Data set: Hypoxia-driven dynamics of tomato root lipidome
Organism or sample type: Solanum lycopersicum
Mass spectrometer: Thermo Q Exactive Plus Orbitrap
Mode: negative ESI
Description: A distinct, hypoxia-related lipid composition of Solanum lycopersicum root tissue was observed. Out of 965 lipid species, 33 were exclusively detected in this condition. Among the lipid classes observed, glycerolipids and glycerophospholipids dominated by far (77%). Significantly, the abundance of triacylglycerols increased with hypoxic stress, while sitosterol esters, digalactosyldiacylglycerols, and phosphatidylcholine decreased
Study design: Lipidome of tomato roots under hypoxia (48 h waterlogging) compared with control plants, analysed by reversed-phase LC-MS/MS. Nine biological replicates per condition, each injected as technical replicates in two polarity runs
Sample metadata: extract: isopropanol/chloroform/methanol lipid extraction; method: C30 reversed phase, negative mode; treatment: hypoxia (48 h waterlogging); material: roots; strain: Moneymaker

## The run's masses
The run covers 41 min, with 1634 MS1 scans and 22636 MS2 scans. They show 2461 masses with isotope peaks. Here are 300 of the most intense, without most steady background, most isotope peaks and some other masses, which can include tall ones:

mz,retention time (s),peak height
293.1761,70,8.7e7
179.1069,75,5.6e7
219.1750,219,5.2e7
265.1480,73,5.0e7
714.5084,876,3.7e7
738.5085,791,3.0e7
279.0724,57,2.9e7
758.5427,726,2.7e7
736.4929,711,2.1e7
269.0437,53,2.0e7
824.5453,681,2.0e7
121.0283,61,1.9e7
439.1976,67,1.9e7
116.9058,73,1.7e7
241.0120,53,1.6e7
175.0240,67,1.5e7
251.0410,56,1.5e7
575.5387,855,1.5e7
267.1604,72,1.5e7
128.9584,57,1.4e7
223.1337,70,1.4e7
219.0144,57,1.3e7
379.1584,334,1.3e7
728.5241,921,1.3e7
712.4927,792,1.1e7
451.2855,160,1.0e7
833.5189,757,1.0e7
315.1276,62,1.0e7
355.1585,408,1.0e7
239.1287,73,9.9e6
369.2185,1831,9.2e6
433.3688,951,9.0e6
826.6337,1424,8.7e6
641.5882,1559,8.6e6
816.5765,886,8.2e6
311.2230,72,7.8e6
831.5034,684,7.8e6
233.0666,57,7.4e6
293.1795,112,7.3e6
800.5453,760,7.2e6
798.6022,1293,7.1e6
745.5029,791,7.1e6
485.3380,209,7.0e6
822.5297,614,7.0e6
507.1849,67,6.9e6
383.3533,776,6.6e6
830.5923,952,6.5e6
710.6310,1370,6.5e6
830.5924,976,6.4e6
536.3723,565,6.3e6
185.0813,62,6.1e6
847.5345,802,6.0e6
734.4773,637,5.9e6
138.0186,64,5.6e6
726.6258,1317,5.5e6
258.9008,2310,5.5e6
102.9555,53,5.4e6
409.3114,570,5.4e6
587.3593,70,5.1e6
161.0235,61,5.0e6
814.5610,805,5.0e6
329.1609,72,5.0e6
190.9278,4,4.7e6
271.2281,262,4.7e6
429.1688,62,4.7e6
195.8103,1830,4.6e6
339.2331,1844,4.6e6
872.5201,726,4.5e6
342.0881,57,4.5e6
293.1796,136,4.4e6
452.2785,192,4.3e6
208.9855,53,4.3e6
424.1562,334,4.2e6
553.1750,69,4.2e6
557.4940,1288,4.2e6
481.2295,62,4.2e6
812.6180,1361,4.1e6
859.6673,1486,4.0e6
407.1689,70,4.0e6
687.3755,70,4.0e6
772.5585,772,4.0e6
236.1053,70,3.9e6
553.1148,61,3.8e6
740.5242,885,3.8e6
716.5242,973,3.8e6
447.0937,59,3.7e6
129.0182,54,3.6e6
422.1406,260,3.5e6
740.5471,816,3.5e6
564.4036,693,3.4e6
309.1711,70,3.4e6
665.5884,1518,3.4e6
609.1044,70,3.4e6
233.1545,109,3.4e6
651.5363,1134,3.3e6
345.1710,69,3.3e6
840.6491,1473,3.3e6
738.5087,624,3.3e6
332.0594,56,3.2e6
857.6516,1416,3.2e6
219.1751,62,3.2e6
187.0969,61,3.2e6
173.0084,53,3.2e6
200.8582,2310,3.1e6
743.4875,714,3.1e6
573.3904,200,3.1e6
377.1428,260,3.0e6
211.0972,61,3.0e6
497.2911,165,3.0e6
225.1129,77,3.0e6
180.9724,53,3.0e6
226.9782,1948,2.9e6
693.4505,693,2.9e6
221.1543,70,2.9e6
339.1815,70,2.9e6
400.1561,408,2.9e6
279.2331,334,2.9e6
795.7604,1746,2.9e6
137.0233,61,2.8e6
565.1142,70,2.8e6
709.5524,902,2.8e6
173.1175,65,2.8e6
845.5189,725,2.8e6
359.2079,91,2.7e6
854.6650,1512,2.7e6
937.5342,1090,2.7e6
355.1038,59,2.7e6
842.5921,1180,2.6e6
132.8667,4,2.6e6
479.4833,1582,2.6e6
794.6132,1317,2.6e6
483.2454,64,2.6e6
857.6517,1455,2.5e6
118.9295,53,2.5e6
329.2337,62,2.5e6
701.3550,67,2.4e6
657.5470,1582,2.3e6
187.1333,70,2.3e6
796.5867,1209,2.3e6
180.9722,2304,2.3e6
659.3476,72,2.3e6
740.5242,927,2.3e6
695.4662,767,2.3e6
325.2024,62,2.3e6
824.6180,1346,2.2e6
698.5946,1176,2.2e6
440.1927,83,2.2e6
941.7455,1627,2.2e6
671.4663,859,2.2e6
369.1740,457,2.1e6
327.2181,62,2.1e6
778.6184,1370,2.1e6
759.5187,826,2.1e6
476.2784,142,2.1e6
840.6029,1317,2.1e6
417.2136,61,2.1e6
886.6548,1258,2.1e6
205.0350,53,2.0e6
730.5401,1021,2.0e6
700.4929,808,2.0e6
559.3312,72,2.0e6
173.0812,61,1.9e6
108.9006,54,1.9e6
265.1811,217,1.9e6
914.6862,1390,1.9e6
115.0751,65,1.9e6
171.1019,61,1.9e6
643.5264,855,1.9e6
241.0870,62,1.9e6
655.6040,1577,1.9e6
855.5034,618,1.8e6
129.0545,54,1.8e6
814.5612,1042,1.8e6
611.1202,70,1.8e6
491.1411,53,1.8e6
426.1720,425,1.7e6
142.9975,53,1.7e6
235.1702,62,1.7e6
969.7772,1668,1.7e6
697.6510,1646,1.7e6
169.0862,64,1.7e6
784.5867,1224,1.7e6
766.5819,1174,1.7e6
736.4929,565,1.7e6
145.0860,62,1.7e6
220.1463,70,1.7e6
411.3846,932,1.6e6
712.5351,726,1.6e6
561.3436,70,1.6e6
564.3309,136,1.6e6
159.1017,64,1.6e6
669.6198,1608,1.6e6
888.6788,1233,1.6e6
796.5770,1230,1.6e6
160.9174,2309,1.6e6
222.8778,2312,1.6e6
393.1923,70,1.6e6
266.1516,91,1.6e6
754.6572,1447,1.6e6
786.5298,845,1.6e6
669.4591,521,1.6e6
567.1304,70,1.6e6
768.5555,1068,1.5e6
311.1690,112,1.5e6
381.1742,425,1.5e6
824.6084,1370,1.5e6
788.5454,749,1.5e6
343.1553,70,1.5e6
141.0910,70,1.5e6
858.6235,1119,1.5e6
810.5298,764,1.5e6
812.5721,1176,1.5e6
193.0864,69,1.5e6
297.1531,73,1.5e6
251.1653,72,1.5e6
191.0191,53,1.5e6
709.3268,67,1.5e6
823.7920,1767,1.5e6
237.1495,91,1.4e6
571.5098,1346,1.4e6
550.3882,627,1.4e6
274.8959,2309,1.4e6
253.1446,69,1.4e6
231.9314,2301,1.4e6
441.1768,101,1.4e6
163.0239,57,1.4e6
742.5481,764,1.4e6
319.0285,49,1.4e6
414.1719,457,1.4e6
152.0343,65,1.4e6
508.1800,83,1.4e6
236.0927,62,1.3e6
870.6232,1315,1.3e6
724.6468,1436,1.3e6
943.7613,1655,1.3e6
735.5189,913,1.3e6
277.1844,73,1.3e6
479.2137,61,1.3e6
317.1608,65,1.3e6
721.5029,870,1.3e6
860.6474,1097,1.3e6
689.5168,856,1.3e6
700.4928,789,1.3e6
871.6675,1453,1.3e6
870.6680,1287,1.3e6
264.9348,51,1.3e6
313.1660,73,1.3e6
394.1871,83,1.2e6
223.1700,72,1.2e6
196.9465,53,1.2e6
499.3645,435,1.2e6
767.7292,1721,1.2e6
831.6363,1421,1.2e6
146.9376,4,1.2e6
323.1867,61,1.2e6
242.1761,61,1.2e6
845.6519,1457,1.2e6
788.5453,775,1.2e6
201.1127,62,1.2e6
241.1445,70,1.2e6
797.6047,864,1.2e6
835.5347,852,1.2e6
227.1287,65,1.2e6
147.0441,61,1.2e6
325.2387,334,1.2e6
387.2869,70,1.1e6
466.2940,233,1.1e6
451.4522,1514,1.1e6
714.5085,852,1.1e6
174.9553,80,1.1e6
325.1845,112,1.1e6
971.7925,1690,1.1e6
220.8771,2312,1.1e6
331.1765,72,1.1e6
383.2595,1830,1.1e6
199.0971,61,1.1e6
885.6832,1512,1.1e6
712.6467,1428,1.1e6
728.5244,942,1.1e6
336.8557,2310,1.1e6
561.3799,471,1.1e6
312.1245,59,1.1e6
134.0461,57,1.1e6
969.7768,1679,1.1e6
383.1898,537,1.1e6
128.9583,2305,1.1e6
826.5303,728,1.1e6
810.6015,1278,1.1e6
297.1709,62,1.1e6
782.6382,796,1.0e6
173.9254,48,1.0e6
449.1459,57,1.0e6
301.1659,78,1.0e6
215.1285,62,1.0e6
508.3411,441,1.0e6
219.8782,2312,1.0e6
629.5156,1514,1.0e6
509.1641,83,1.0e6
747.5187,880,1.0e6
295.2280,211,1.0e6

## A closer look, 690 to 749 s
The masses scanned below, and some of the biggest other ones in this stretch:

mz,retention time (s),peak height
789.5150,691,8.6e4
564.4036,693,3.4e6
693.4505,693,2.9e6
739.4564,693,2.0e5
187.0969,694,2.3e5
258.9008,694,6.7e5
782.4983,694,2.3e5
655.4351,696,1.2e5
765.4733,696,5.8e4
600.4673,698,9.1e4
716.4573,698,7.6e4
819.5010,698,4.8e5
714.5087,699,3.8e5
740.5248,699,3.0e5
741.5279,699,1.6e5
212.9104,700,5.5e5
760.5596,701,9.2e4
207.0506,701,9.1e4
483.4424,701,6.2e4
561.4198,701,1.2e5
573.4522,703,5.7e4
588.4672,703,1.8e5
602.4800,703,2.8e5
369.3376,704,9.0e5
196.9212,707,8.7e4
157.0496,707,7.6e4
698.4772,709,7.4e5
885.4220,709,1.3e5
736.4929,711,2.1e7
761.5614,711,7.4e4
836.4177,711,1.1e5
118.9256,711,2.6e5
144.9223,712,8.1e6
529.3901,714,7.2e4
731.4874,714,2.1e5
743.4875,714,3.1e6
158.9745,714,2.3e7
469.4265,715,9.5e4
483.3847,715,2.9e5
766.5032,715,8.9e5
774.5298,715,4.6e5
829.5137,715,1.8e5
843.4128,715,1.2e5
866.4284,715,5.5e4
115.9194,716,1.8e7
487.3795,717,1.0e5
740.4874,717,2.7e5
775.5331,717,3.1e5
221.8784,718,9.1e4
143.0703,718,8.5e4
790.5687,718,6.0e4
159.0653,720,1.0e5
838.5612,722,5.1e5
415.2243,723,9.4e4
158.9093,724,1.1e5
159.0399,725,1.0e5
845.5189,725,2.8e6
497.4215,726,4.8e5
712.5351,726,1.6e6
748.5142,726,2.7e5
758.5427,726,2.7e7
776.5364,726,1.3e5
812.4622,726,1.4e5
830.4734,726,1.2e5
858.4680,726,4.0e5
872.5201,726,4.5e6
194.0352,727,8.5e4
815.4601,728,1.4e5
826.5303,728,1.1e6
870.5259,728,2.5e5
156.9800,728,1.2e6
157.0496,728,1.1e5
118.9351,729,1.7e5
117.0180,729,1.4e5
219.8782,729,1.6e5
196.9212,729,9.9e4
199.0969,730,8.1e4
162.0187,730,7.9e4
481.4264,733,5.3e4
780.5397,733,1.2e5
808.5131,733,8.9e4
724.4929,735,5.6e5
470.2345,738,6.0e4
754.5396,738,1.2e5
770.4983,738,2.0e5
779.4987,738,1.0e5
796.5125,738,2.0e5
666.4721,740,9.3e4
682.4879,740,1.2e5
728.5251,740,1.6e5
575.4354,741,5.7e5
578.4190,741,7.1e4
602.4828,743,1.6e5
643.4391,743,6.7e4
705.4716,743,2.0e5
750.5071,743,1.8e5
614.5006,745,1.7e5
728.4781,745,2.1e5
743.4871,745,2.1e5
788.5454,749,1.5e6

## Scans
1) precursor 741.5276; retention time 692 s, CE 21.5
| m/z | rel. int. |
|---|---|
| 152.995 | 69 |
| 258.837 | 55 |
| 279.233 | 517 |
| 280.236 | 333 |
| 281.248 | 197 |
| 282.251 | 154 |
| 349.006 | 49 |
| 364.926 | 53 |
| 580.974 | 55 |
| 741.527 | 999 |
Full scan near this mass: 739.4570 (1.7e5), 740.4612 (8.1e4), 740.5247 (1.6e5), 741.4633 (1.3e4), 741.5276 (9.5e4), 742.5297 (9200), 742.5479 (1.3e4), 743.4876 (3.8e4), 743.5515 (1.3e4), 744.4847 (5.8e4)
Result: The ion is C41H75NO8P-. What was isolated is the M+1 isotope of that ion.

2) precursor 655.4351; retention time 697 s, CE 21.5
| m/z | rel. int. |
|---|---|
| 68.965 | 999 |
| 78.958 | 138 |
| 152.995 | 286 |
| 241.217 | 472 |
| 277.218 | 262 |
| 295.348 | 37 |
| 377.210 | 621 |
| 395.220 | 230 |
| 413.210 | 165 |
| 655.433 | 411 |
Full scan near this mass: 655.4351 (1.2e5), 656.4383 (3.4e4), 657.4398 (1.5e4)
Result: Lipid: PA 15:0_18:3 (C36H65O8P, [M-H]-).
Annotated peaks:
m/z 655.433 precursor
m/z 413.210 C21H34O6P-
m/z 395.220 C18H36O7P-
m/z 377.210 C18H34O6P-
m/z 277.218 C18H29O2-
m/z 241.217 C15H29O2-

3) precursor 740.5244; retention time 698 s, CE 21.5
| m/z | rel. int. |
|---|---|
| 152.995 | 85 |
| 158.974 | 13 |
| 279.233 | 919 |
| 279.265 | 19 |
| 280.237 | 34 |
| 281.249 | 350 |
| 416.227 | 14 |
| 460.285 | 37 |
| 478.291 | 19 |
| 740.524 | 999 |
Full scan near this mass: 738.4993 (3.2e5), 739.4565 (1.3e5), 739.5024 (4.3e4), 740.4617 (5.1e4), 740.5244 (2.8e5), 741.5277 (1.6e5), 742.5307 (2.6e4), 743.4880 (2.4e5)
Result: C41H75NO8P-; most likely C41H76NO8P as [M-H]-. No structure assigned. Confidence 0.98.
Annotated peaks:
m/z 740.524 precursor
m/z 460.285 C23H43NO6P-
m/z 281.249 C18H33O2-
m/z 279.233 C18H31O2-

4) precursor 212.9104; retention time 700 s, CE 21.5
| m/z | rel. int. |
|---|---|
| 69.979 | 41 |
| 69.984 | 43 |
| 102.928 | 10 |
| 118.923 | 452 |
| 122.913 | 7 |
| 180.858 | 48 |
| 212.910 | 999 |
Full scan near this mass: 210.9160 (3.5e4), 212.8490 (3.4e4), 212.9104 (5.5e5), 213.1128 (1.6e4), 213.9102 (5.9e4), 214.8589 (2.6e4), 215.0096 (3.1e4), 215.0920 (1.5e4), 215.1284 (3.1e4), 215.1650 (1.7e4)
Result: Likely inorganic or metal-containing ion. A better scan would help confirm this. Confidence 0.78.

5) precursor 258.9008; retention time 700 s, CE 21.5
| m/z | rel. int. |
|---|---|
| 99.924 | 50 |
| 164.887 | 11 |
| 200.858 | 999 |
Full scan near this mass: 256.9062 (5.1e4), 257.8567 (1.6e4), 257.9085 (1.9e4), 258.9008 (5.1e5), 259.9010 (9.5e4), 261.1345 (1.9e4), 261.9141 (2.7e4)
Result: Likely inorganic or metal-containing ion. A better scan would help confirm this. Confidence 0.78.

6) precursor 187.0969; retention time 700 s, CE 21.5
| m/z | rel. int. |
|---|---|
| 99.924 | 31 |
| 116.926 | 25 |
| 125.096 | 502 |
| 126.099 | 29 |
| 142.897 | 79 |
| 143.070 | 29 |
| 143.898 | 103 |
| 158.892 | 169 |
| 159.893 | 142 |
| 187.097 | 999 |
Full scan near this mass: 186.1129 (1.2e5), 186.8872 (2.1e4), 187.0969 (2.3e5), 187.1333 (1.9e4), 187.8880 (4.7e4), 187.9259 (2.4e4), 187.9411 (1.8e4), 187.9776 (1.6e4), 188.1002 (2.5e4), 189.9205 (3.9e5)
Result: Likely inorganic or metal-containing ion. A better scan would help confirm this. Confidence 0.78.

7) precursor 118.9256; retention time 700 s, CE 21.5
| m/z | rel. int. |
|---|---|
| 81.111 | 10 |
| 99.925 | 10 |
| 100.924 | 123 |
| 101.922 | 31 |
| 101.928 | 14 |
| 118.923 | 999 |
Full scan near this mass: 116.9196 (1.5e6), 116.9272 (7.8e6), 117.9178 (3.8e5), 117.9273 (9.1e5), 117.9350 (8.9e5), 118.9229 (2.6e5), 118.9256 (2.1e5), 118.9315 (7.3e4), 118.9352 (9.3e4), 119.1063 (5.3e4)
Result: Likely inorganic or metal-containing ion. Confidence 0.80. The spectrum may be mixed.

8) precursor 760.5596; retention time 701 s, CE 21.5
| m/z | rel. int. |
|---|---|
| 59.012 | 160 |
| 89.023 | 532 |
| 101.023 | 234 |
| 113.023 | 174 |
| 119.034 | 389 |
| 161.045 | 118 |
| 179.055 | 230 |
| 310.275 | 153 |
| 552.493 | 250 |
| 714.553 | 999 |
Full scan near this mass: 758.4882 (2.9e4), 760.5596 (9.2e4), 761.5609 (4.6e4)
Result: The ion is C41H78NO11-.

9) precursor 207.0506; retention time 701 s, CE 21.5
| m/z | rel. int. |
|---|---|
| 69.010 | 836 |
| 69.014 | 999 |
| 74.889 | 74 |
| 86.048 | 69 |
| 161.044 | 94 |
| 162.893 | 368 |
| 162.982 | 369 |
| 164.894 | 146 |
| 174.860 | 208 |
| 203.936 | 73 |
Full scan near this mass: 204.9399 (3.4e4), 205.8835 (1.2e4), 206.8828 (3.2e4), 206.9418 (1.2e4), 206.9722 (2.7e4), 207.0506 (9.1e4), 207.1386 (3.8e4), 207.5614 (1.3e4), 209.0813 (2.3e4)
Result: Likely inorganic or metal-containing ion. A better scan would help confirm this. Confidence 0.78. The spectrum may be mixed.

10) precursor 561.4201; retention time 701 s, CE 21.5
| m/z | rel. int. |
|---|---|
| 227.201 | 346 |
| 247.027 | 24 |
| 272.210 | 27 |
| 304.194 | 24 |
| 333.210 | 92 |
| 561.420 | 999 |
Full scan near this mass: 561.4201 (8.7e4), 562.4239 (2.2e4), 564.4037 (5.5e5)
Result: Tentative composition C31H61O6S-. A better scan would help confirm this. Confidence 0.70.
Annotated peaks:
m/z 561.420 precursor
m/z 333.210 C17H33O4S-
m/z 227.201 C14H27O2-

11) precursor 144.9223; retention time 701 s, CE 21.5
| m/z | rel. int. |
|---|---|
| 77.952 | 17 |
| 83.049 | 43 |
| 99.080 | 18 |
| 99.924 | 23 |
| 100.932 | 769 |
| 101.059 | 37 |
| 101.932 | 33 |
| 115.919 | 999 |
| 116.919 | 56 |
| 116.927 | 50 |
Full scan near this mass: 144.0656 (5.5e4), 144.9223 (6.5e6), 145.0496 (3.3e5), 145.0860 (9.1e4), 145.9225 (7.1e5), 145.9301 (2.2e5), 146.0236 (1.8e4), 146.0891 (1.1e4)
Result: Likely inorganic or metal-containing ion. Confidence 0.80.

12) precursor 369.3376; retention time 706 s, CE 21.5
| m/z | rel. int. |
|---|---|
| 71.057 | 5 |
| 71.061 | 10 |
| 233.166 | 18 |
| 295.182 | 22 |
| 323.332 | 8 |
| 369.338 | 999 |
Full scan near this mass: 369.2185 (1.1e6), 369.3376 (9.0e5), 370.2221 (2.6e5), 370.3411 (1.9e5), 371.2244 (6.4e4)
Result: The ion is C23H45O3-. The spectrum may be mixed.

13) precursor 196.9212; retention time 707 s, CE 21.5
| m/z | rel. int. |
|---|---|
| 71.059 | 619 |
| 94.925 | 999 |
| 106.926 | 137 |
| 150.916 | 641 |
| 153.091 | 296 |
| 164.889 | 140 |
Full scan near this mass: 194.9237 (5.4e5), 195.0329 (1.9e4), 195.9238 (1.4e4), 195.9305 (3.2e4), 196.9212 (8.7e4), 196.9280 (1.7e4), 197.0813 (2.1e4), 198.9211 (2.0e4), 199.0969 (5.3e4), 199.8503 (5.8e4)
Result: Likely inorganic or metal-containing ion. Confidence 0.80.

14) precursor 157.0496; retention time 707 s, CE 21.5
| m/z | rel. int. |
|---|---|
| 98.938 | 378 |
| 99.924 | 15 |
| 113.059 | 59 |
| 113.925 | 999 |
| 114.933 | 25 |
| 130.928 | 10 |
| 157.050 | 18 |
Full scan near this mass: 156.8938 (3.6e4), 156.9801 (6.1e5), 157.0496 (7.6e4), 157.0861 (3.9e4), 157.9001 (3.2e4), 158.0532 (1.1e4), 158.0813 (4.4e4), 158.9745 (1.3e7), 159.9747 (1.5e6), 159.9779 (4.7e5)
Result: Likely inorganic or metal-containing ion. Confidence 0.80. The spectrum may be mixed.

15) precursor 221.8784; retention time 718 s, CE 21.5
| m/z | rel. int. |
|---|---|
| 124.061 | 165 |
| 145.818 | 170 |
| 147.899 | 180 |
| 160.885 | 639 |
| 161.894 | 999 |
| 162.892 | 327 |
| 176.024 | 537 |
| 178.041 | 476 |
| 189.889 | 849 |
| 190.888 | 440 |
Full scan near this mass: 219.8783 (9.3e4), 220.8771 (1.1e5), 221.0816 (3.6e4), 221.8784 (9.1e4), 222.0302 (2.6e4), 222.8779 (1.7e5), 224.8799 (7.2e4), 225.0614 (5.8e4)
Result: Likely inorganic or metal-containing ion. Confidence 0.80.

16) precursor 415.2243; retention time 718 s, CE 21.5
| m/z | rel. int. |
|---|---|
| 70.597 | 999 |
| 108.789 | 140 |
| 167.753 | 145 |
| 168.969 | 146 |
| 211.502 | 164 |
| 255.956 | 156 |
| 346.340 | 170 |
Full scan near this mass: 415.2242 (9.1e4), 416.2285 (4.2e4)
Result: Tentative composition C23H31N2O5-. A better scan would help confirm this. Much of the strong signal is not assigned to this ion.

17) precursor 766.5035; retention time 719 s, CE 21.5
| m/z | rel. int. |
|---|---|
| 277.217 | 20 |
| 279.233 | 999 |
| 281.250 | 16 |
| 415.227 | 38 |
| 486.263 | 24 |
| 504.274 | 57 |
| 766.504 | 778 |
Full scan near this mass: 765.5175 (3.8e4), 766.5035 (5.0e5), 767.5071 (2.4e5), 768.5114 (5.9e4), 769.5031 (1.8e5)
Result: C42H73NO9P-; most likely C42H74NO9P as [M-H]-. No structure assigned. Confidence 0.77. Class: Glycerophospholipids.
Ranked candidates for C42H74NO9P [M-H]-:
CCCCCC=CCC=CCCCCCCCC(=O)OCC(COP(=O)(O)OCCNC=O)OC(=O)CCCCCCCC=CCC=CCCCCC (in silico), p=15%
something else, p=85%
Annotated peaks:
m/z 766.504 precursor
m/z 504.274 C24H43NO8P-
m/z 279.233 C18H31O2-

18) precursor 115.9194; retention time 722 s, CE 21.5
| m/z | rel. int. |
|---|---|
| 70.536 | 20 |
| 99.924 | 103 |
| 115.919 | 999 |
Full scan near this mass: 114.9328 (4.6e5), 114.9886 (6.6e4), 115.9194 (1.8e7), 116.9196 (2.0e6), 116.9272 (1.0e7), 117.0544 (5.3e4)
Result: Likely inorganic or metal-containing ion. A better scan would help confirm this. Confidence 0.78.

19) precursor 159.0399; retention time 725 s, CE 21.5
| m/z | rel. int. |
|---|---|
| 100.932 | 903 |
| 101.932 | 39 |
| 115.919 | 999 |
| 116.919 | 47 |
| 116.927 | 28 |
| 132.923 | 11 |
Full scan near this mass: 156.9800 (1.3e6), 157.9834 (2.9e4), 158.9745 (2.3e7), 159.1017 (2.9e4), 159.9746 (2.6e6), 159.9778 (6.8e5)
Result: Likely inorganic or metal-containing ion. Confidence 0.80. The spectrum may be mixed.

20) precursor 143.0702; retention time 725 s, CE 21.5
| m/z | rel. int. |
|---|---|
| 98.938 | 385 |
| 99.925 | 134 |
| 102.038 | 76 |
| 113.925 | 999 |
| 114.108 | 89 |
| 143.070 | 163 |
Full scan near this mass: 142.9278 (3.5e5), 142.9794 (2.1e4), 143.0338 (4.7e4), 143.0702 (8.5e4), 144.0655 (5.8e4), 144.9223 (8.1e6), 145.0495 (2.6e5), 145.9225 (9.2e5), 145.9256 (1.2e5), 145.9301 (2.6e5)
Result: Likely inorganic or metal-containing ion. Confidence 0.80. The spectrum may be mixed.

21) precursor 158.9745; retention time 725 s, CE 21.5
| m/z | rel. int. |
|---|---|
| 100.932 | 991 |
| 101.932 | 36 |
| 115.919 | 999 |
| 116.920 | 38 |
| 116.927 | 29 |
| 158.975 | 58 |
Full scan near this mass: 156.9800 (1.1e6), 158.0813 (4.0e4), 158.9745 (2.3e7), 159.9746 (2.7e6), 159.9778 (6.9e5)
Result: Likely inorganic or metal-containing ion. Confidence 0.80.

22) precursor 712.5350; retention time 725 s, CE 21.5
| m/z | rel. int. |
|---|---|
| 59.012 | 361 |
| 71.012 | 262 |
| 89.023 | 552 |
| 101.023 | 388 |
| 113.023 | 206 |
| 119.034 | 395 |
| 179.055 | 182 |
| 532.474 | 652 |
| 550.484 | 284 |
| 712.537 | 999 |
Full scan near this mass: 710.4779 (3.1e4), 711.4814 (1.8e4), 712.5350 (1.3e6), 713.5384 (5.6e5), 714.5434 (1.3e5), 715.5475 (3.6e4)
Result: The ion is C40H74NO9-.

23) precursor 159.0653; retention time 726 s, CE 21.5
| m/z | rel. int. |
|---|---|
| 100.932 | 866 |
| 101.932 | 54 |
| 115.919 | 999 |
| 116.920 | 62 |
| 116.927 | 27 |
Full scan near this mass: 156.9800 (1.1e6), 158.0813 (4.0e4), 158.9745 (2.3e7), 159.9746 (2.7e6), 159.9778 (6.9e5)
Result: Likely inorganic or metal-containing ion. Confidence 0.80. The spectrum may be mixed.

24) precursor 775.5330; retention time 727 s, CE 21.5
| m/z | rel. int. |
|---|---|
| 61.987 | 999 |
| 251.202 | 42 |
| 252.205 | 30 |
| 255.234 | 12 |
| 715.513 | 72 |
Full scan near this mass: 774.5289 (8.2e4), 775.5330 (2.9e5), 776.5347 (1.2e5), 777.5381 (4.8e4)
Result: The ion is C41H77NO10P-. What was isolated is the M+1 isotope of that ion.

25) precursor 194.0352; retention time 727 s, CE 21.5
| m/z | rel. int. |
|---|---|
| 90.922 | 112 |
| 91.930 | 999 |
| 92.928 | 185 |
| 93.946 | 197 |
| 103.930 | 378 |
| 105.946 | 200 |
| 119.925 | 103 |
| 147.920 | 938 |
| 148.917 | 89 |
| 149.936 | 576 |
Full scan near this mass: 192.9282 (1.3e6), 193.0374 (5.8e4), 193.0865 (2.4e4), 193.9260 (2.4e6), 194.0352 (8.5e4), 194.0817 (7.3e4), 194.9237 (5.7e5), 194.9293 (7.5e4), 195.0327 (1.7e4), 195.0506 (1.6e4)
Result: Likely inorganic or metal-containing ion. Confidence 0.80. The spectrum may be mixed.

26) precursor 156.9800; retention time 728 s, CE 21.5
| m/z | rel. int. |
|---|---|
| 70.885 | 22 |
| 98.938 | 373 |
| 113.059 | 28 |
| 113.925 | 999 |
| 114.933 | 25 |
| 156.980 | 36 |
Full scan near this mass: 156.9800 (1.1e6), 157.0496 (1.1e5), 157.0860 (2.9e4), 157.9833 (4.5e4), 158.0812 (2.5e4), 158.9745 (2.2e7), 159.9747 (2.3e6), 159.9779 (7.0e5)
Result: Likely inorganic or metal-containing ion. Confidence 0.80.

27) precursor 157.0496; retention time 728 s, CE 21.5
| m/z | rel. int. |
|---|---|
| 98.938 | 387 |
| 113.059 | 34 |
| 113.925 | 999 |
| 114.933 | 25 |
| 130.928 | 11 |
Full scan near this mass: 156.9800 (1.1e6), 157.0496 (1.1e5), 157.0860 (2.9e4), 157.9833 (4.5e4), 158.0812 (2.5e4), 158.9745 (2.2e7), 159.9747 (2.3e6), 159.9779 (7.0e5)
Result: Likely inorganic or metal-containing ion. Confidence 0.80. The spectrum may be mixed.

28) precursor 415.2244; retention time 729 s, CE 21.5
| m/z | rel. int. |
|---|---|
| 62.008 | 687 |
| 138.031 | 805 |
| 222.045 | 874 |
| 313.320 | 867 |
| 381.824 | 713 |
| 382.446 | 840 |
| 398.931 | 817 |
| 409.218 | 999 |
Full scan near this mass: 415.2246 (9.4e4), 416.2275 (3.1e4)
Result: Tentative composition C23H31N2O5-. A better scan would help confirm this. Much of the strong signal is not assigned to this ion.

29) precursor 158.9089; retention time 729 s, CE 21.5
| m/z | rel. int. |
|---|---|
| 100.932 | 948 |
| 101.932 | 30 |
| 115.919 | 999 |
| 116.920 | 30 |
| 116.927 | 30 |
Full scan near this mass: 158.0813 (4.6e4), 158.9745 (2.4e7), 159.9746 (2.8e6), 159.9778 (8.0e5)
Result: Likely inorganic or metal-containing ion. Confidence 0.80. The spectrum may be mixed.

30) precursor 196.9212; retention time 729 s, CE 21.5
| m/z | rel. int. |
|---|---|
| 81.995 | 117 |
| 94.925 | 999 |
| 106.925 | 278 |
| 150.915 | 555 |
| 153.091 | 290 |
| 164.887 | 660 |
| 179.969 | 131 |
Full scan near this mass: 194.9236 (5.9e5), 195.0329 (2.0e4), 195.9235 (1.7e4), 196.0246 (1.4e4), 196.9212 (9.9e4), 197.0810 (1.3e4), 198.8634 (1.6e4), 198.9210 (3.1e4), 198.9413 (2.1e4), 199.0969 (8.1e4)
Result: Likely inorganic or metal-containing ion. Confidence 0.80.

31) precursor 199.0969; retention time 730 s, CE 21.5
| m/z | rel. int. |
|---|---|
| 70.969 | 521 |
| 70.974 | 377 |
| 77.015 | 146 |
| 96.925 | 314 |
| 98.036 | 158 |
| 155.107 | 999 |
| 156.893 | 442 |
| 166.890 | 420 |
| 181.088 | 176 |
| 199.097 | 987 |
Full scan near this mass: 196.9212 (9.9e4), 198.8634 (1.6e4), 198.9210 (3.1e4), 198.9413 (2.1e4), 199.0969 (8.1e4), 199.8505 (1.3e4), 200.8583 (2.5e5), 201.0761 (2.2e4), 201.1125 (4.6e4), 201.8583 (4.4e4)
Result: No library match. No formula scored well. Neutral losses: CO2 to 155.107.

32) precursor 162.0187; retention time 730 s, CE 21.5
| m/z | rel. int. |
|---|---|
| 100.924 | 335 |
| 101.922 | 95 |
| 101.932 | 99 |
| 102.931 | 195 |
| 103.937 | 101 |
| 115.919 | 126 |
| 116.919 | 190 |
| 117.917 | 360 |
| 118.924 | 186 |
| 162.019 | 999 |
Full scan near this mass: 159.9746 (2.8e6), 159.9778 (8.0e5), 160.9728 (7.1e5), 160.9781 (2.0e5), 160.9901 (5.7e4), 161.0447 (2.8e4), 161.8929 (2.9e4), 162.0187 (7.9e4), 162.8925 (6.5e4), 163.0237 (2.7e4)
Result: Likely inorganic or metal-containing ion. Confidence 0.80.

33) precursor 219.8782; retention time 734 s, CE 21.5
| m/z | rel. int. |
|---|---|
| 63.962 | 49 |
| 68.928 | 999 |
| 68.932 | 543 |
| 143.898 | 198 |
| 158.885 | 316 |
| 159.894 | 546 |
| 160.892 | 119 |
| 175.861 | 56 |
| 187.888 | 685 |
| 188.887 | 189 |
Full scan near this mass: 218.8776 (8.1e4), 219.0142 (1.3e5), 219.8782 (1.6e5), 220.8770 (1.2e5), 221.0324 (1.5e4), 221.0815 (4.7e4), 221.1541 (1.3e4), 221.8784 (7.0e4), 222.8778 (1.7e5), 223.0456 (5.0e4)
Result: Likely inorganic or metal-containing ion. Confidence 0.80.

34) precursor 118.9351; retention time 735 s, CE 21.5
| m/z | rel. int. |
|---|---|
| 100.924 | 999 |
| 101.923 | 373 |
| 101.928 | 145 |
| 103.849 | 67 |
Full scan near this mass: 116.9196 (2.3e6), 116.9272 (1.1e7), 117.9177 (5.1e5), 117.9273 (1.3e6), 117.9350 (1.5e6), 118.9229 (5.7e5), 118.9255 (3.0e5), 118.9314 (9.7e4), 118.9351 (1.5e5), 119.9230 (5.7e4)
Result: Likely inorganic or metal-containing ion. Confidence 0.80. The spectrum may be mixed.

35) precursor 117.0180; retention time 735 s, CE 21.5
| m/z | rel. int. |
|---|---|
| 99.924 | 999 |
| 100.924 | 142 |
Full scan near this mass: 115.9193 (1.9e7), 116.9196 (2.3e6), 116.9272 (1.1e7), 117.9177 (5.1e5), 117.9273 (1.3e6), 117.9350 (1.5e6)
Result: Likely inorganic or metal-containing ion. A better scan would help confirm this. Confidence 0.78. The spectrum may be mixed.

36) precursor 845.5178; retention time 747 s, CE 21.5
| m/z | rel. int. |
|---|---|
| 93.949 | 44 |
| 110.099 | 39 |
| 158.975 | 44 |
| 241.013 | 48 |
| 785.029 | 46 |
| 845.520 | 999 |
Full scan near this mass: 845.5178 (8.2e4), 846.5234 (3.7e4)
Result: Tentative composition C44H78O13P-. A better scan would help confirm this.

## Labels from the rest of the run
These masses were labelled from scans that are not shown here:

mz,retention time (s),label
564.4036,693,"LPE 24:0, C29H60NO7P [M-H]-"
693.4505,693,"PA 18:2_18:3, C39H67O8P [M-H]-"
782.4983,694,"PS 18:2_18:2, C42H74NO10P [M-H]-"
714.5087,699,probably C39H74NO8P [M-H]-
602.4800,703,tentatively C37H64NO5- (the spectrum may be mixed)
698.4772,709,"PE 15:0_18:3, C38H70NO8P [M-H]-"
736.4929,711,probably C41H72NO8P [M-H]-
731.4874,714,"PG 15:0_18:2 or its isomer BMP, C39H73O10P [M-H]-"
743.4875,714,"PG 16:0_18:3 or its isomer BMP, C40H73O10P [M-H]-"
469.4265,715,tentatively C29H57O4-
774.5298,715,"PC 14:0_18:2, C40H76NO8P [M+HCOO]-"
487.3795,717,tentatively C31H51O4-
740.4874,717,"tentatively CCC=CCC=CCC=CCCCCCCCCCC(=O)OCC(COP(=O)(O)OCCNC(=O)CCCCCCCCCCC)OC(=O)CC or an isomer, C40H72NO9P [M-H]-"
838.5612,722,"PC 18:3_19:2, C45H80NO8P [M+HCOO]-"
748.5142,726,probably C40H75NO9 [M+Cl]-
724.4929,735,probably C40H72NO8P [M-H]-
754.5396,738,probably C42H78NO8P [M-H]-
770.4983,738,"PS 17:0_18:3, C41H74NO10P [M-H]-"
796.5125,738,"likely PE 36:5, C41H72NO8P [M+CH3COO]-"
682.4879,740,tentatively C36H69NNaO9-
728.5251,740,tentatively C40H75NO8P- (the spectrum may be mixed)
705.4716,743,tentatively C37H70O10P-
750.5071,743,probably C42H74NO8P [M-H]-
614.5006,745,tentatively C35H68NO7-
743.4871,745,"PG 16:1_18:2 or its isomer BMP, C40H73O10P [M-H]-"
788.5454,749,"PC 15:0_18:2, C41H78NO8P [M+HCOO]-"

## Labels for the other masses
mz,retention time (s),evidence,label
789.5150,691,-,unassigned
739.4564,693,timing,probably [M+HCOO]- of the molecule that gives 693.4505 (PA 18:2_18:3)
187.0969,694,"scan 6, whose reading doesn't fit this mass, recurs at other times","unassigned (perhaps background, or a peak's tail)"
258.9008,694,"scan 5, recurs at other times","probably an inorganic or metal-containing ion (perhaps background, or a peak's tail)"
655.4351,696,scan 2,"PA 15:0_18:3, C36H65O8P [M-H]-"
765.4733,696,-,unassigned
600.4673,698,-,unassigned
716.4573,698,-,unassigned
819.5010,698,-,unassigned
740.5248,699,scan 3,probably C41H76NO8P [M-H]-
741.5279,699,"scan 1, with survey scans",probably an isotope peak of 740.5248
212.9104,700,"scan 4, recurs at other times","probably an inorganic or metal-containing ion (perhaps background, or a peak's tail)"
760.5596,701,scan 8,probably C41H78NO11-
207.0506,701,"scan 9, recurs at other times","probably an inorganic or metal-containing ion (perhaps background, or a peak's tail)"
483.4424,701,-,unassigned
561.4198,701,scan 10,tentatively C31H61O6S-
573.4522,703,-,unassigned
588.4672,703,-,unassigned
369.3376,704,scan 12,probably C23H45O3- (the spectrum may be mixed)
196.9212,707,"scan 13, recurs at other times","probably an inorganic or metal-containing ion (perhaps background, or a peak's tail)"
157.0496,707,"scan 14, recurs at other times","probably an inorganic or metal-containing ion (perhaps background, or a peak's tail)"
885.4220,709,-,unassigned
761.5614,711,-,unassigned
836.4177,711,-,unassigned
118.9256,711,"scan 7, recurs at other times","probably an inorganic or metal-containing ion (perhaps background, or a peak's tail)"
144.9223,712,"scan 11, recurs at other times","probably an inorganic or metal-containing ion (perhaps background, or a peak's tail)"
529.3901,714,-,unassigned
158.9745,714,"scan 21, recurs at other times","probably an inorganic or metal-containing ion (perhaps background, or a peak's tail)"
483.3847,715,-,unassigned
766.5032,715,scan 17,probably C42H74NO9P [M-H]-
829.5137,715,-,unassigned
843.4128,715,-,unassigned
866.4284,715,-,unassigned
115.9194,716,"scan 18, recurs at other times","probably an inorganic or metal-containing ion (perhaps background, or a peak's tail)"
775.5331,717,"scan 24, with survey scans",probably an isotope peak of 774.5298
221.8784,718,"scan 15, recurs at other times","probably an inorganic or metal-containing ion (perhaps background, or a peak's tail)"
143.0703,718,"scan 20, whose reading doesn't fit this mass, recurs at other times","unassigned (perhaps background, or a peak's tail)"
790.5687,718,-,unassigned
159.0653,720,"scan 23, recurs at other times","probably an inorganic or metal-containing ion (perhaps background, or a peak's tail)"
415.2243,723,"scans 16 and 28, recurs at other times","tentatively C23H31N2O5- (the spectrum may be mixed) (perhaps background, or a peak's tail)"
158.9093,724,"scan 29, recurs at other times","probably an inorganic or metal-containing ion (perhaps background, or a peak's tail)"
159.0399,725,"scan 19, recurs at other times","probably an inorganic or metal-containing ion (perhaps background, or a peak's tail)"
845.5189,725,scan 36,tentatively C44H78O13P-
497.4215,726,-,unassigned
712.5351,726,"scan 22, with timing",probably [M-H]- of the molecule that gives 748.5142 (C40H75NO9)
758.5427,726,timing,probably [M+HCOO]- of the molecule that gives 748.5142 (C40H75NO9)
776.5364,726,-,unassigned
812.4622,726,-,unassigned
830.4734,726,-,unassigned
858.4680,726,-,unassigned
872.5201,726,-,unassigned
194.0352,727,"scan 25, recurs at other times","probably an inorganic or metal-containing ion (perhaps background, or a peak's tail)"
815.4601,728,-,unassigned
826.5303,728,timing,probably [M+CF3COO]- of the molecule that gives 748.5142 (C40H75NO9)
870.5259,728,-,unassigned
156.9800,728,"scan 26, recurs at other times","probably an inorganic or metal-containing ion (perhaps background, or a peak's tail)"
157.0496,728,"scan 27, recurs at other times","probably an inorganic or metal-containing ion (perhaps background, or a peak's tail)"
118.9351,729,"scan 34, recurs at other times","probably an inorganic or metal-containing ion (perhaps background, or a peak's tail)"
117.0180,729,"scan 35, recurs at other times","probably an inorganic or metal-containing ion (perhaps background, or a peak's tail)"
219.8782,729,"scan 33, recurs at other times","probably an inorganic or metal-containing ion (perhaps background, or a peak's tail)"
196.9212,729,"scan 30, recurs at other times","probably an inorganic or metal-containing ion (perhaps background, or a peak's tail)"
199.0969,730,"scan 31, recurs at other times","unassigned (perhaps background, or a peak's tail)"
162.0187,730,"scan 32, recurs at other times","probably an inorganic or metal-containing ion (perhaps background, or a peak's tail)"
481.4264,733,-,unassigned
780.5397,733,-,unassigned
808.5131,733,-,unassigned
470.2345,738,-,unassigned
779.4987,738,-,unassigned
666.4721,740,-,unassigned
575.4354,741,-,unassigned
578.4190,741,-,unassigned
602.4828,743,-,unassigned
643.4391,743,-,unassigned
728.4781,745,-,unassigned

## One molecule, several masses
- At 693 s, 2 masses probably come from one molecule, PA 18:2_18:3 (C39H67O8P): 693.4505 [M-H]- and 739.4564 [M+HCOO]-.
- At 726 s, 4 masses probably come from one molecule, C40H75NO9: 748.5142 [M+Cl]-, 712.5351 [M-H]-, 758.5427 [M+HCOO]- and 826.5303 [M+CF3COO]-.